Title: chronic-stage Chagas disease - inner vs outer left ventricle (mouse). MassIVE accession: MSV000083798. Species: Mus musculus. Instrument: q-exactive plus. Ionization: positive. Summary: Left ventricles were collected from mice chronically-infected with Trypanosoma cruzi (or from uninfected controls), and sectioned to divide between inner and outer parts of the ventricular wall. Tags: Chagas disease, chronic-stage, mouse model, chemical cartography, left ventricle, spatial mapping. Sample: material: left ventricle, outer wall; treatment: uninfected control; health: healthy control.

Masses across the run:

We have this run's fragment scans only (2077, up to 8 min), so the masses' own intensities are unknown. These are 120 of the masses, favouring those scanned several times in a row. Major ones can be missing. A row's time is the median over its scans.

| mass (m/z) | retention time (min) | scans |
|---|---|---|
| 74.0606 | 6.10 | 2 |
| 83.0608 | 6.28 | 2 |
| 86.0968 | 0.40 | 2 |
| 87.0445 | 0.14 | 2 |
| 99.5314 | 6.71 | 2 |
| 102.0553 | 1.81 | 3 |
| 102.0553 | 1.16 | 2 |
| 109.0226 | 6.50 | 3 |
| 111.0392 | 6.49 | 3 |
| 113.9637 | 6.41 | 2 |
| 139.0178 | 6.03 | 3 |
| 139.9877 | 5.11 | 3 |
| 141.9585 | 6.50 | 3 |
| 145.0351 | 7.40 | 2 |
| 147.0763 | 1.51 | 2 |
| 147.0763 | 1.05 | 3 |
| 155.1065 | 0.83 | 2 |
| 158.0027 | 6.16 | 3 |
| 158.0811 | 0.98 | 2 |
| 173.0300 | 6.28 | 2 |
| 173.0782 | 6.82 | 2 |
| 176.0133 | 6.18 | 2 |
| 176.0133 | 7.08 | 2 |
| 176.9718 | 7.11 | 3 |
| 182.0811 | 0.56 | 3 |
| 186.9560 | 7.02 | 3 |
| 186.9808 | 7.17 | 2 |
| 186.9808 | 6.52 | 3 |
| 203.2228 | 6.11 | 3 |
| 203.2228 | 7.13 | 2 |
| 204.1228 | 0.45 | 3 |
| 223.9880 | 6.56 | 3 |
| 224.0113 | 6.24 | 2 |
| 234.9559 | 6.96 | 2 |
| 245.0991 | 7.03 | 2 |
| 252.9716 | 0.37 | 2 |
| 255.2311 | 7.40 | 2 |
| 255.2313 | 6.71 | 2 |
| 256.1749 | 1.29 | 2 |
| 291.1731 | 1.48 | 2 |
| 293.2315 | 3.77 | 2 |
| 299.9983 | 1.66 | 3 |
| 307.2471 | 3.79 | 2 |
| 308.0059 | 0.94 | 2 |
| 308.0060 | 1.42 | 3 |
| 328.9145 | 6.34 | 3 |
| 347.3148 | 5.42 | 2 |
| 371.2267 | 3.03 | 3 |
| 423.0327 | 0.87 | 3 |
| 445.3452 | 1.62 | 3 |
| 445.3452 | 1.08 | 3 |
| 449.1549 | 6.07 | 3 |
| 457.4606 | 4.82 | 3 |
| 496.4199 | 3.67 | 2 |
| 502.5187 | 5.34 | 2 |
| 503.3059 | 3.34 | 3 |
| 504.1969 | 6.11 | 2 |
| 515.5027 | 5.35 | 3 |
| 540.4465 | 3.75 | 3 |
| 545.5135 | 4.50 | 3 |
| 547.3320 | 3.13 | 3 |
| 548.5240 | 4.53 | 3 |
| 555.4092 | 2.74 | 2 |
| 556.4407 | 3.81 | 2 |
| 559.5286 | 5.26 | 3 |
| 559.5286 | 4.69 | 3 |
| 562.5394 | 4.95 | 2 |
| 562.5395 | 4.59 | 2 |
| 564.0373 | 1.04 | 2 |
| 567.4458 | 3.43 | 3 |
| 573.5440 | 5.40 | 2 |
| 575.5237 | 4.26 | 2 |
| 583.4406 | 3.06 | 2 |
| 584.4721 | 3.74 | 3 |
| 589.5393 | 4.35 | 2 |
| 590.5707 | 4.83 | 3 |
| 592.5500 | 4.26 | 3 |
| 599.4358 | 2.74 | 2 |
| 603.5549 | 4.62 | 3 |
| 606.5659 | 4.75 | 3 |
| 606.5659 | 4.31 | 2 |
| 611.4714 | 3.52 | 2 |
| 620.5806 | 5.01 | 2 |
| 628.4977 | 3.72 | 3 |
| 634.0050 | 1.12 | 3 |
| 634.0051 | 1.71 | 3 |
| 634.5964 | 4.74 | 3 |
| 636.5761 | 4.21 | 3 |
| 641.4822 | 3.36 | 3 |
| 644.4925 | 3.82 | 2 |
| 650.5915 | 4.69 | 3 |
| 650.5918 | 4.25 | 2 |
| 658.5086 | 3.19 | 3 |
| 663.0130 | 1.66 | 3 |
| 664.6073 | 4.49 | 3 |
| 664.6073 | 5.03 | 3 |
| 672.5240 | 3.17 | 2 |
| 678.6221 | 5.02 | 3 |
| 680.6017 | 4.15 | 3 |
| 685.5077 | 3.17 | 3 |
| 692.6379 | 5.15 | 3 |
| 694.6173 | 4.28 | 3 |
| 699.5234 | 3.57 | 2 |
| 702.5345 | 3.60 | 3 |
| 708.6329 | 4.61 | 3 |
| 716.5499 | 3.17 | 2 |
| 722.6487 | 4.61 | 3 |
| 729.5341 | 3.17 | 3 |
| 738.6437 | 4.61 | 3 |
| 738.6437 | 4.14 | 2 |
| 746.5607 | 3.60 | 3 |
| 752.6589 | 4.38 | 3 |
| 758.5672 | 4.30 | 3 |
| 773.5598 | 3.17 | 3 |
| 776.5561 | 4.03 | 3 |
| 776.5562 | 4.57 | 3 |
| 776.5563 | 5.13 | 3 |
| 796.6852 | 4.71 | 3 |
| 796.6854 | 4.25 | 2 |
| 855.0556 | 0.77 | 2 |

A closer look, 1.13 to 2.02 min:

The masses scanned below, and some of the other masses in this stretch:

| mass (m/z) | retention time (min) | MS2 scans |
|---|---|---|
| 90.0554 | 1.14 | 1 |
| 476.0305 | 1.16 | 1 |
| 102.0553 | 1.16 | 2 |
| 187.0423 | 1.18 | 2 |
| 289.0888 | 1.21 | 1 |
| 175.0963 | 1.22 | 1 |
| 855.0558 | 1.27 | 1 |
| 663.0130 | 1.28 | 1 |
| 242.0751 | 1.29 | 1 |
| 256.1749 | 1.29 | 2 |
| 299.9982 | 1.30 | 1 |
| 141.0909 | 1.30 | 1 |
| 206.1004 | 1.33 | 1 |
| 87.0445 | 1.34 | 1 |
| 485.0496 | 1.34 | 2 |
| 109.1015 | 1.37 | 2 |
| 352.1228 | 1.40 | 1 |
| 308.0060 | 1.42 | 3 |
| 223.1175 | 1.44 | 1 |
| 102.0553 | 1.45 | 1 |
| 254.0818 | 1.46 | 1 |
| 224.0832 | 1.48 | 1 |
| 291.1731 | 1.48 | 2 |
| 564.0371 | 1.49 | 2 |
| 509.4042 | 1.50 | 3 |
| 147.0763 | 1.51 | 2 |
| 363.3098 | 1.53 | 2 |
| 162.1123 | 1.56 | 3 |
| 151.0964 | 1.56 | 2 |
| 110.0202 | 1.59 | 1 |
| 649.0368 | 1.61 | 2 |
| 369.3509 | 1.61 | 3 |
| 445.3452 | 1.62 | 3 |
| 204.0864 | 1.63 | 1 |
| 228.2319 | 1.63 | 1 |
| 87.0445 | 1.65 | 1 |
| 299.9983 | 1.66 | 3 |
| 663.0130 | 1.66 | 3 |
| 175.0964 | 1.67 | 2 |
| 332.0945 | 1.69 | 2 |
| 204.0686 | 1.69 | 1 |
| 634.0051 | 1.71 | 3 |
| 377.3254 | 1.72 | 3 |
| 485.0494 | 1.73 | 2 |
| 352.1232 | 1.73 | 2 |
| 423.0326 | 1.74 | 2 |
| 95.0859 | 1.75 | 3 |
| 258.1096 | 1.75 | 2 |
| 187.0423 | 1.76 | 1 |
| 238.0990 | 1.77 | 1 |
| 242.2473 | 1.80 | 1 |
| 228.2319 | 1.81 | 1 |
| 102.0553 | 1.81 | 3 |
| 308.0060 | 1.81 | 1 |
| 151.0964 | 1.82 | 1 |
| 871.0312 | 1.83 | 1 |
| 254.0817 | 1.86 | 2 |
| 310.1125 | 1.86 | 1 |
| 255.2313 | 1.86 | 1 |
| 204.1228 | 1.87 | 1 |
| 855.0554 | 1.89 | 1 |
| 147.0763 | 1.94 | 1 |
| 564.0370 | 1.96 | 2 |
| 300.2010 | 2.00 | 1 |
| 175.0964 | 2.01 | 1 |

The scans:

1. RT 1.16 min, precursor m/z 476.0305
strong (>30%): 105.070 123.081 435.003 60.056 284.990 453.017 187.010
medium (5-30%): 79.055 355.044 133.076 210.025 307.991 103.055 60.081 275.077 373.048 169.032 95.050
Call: Fragments with one fitting formula: 123.081 C8H11O+, 105.070 C8H9+, 103.055 C8H7+, 79.055 C6H7+, 60.081 C3H10N+.

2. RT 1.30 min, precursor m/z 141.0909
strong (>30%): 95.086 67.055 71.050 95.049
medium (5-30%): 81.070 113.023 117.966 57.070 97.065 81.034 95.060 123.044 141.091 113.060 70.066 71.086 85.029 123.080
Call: C8H13O2+; most likely C8H12O2 as [M+H]+. No structure assigned. Confidence 0.82.

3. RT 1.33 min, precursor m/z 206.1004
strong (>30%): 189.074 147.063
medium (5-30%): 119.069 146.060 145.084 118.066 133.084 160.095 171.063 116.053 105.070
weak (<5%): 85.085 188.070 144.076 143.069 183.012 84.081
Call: Likely magnesium adduct ion: MgC8H17NO2Na+. Confidence 0.74.

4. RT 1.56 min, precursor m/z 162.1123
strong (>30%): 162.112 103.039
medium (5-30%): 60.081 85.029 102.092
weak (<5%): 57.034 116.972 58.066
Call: Ion formula C7H16NO3+; adduct and structure open. Confidence 1.00.

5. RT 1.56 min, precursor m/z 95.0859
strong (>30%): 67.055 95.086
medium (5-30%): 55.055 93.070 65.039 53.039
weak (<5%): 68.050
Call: Ion formula C7H11+; adduct and structure open. Confidence 1.00.

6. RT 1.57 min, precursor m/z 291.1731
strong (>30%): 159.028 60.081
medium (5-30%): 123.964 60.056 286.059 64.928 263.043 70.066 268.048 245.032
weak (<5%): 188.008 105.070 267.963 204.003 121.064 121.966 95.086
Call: Fragments with one fitting formula: 70.066 C4H8N+, 60.081 C3H10N+.

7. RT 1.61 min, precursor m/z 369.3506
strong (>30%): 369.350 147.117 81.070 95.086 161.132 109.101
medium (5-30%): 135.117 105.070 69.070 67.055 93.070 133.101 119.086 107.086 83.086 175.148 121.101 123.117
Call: Ion formula C27H45+; adduct and structure open. Confidence 1.00. Likely class: Steroids and steroid derivatives.

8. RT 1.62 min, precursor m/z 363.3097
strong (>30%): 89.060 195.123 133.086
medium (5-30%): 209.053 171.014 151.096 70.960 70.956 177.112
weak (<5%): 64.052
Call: C20H43O5+; most likely C20H42O5 as [M+H]+. No structure assigned. Confidence 0.96.

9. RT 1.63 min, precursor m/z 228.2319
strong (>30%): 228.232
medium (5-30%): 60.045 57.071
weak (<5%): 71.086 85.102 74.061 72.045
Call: C14H30NO+; most likely C14H29NO as [M+H]+. No structure assigned. Confidence 0.93.
Candidates for C14H29NO [M+H]+, with the chance of each: 0.32 N-dodecylacetamide, CCCCCCCCCCCCNC(C)=O; 0.68 none of these

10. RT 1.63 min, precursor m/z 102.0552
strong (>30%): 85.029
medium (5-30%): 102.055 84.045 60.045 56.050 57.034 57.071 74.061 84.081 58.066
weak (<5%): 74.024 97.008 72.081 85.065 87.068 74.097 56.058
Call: Ion formula C4H8NO2+; adduct and structure open. Confidence 1.00.

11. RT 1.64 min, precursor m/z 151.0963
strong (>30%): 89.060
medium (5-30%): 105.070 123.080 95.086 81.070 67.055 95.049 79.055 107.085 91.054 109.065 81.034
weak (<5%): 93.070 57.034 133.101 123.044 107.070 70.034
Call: C6H15O4+; most likely C6H14O4 as [M+H]+. No structure assigned. Confidence 1.00. Likely class: Organooxygen compounds.
Candidates for C6H14O4 [M+H]+, with the chance of each: 0.62 Triethylene glycol, OCCOCCOCCO; 0.38 none of these

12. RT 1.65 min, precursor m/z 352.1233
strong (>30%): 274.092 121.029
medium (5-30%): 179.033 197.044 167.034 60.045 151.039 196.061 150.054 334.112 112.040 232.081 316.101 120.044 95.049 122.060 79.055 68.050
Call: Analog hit: Aceneuramic acid | CC(=O)NC(C(O)CC(=O)C(=O)O)C(O)C(O)C(O)CO | [M+H]+ | delta +42.0106 | +C2H2O. Ion C13H22NO10+, neutral C13H21NO10. The scaffold is a hypothesis.

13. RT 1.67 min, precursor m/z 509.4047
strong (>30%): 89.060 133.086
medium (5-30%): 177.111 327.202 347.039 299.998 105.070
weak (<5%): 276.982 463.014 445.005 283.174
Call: C27H57O8+; most likely C27H56O8 as [M+H]+. No structure assigned. Confidence 0.95. Likely class: Organooxygen compounds.
Candidates for C27H56O8 [M+H]+, with the chance of each: 0.17 CCCCCCCCCCCCCOCCOCCOCCOCCOCCOCCOCCO; 0.08 CCCCCCCCCCCC(C)OCCOCCOCCOCCOCCOCCOCCO (in silico); 0.04 CC(C)CCCCCCCCCCOCCOCCOCCOCCOCCOCCOCCO; 0.71 none of these

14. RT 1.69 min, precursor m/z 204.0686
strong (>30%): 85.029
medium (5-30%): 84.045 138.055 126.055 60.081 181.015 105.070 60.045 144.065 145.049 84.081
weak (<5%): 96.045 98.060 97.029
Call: Ion formula probably C8H14NO3S+. This ion alone may not settle the call. Confidence 0.85.

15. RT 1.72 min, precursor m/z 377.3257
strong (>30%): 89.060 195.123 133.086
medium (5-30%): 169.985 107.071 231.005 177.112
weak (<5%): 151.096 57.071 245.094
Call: C21H45O5+; most likely C21H44O5 as [M+H]+. No structure assigned. Confidence 0.97. Likely class: Organooxygen compounds.
Candidates for C21H44O5 [M+H]+, with the chance of each: 0.33 2-[2-[2-(2-tridecoxyethoxy)ethoxy]ethoxy]ethanol, CCCCCCCCCCCCCOCCOCCOCCOCCO; 0.67 none of these

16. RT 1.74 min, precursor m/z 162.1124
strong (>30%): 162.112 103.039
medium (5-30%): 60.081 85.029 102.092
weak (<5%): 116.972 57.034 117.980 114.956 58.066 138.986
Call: Ion formula C7H16NO3+; adduct and structure open. Confidence 1.00.

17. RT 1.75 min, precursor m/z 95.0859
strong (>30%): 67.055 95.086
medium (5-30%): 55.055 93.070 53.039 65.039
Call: Ion formula C7H11+; adduct and structure open. Confidence 1.00.

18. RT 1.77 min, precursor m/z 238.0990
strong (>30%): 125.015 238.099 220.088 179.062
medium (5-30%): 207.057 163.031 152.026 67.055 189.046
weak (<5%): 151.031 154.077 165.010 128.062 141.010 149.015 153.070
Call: [M+H]+, C13H16ClNO, CNC1(c2ccccc2Cl)CCCCC1=O, Ketamine [level 2]

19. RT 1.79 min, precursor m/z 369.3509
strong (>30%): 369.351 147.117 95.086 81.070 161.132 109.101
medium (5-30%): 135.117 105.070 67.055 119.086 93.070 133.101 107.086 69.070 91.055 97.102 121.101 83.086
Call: Ion formula C27H45+; adduct and structure open. Confidence 1.00. Likely class: Steroids and steroid derivatives.

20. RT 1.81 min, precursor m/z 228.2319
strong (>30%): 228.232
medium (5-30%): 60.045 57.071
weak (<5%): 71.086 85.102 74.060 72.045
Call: C14H30NO+; most likely C14H29NO as [M+H]+. No structure assigned. Confidence 0.93.
Candidates for C14H29NO [M+H]+, with the chance of each: 0.32 N-dodecylacetamide, CCCCCCCCCCCCNC(C)=O; 0.68 none of these

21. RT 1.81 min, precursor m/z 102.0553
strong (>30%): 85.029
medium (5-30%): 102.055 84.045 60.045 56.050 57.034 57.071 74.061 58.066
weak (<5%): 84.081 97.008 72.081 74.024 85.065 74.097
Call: Ion formula C4H8NO2+; adduct and structure open. Confidence 1.00.

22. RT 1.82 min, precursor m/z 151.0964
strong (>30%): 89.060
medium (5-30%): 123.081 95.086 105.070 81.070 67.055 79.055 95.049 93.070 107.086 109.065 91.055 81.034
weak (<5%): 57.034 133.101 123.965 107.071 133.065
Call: C6H15O4+; most likely C6H14O4 as [M+H]+. No structure assigned. Confidence 1.00. Likely class: Organooxygen compounds.
Candidates for C6H14O4 [M+H]+, with the chance of each: 0.62 Triethylene glycol, OCCOCCOCCO; 0.38 none of these

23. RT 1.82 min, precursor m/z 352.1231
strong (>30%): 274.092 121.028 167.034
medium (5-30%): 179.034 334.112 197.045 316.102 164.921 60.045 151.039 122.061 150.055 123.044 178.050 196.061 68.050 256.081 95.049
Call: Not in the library, but it fragments like Aceneuramic acid (CC(=O)NC(C(O)CC(=O)C(=O)O)C(O)C(O)C(O)CO) offset by +42.0106 = +C2H2O. Likely C13H21NO10, observed as [M+H]+. Most simply an acetyl group added, position undetermined. The scaffold is a hypothesis.

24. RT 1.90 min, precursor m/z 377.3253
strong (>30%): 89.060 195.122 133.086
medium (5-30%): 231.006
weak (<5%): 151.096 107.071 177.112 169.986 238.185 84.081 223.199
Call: C21H45O5+; most likely C21H44O5 as [M+H]+. No structure assigned. Confidence 0.98. Likely class: Organooxygen compounds.
Candidates for C21H44O5 [M+H]+, with the chance of each: 0.33 2-[2-[2-(2-tridecoxyethoxy)ethoxy]ethoxy]ethanol, CCCCCCCCCCCCCOCCOCCOCCOCCO; 0.67 none of these

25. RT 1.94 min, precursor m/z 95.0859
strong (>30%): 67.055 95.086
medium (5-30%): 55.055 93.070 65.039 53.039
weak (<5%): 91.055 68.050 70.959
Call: Ion formula C7H11+; adduct and structure open. Confidence 1.00.

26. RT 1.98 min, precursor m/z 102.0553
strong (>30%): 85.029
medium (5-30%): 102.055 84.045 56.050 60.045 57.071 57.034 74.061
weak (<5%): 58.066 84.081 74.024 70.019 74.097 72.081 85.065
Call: Ion formula C4H8NO2+; adduct and structure open. Confidence 1.00.

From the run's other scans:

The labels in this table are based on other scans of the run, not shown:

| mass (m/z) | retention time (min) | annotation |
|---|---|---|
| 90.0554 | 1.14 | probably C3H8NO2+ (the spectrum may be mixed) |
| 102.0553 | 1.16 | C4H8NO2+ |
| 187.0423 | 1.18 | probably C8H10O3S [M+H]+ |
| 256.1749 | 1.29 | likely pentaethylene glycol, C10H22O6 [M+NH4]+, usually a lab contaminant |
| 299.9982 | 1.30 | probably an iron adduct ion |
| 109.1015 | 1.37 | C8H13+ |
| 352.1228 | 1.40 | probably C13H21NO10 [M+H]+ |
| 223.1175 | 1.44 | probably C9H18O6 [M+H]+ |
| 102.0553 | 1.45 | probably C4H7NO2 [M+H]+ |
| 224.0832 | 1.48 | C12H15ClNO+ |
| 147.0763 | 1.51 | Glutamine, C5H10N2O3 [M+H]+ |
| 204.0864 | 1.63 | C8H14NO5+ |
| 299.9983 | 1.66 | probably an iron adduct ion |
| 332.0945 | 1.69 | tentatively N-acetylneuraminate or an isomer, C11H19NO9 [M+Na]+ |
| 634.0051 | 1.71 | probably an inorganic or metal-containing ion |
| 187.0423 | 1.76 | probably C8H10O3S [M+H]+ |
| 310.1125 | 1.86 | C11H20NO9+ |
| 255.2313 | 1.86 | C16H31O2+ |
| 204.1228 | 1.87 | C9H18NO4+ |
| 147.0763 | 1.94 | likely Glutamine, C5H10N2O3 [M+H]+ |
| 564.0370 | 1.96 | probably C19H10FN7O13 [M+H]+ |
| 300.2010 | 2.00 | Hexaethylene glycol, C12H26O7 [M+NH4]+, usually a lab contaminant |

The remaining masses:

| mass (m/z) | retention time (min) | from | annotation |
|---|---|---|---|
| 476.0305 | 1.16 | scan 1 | unknown |
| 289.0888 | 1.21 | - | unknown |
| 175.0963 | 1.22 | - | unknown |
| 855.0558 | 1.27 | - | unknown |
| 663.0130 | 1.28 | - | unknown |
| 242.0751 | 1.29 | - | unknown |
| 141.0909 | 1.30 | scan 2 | probably C8H12O2 [M+H]+ |
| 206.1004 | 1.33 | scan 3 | probably a magnesium adduct ion |
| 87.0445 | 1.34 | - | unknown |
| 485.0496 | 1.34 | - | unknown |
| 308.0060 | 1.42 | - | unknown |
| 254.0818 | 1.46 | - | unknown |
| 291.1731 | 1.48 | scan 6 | unknown |
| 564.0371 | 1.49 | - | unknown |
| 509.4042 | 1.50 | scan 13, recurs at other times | probably C27H56O8 [M+H]+ (perhaps background, or a peak's tail) |
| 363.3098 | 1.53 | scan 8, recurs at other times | probably C20H42O5 [M+H]+ (perhaps background, or a peak's tail) |
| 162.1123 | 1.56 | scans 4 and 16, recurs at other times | C7H16NO3+ (perhaps background, or a peak's tail) |
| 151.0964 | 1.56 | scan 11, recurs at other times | probably C6H14O4 [M+H]+ (perhaps background, or a peak's tail) |
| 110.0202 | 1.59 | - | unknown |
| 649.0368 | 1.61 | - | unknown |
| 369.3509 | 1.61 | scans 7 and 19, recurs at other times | C27H45+ (perhaps background, or a peak's tail) |
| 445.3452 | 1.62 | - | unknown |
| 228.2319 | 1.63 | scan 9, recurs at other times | probably C14H29NO [M+H]+ (perhaps background, or a peak's tail) |
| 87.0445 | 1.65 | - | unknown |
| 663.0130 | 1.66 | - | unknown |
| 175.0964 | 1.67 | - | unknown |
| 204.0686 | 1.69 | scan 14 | tentatively C8H14NO3S+ |
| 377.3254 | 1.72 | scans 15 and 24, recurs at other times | probably C21H44O5 [M+H]+ (perhaps background, or a peak's tail) |
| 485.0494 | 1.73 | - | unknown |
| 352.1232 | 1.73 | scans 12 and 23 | probably C13H21NO10 [M+H]+ |
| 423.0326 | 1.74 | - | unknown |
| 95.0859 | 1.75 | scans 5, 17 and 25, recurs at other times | C7H11+ (perhaps background, or a peak's tail) |
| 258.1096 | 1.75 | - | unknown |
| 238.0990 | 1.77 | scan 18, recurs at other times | putatively Ketamine, C13H16ClNO [M+H]+ (perhaps background, or a peak's tail) |
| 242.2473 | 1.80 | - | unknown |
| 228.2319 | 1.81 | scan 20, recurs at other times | probably C14H29NO [M+H]+ (perhaps background, or a peak's tail) |
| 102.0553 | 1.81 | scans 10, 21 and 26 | C4H8NO2+ |
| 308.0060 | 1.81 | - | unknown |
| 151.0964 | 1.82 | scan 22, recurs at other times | probably C6H14O4 [M+H]+ (perhaps background, or a peak's tail) |
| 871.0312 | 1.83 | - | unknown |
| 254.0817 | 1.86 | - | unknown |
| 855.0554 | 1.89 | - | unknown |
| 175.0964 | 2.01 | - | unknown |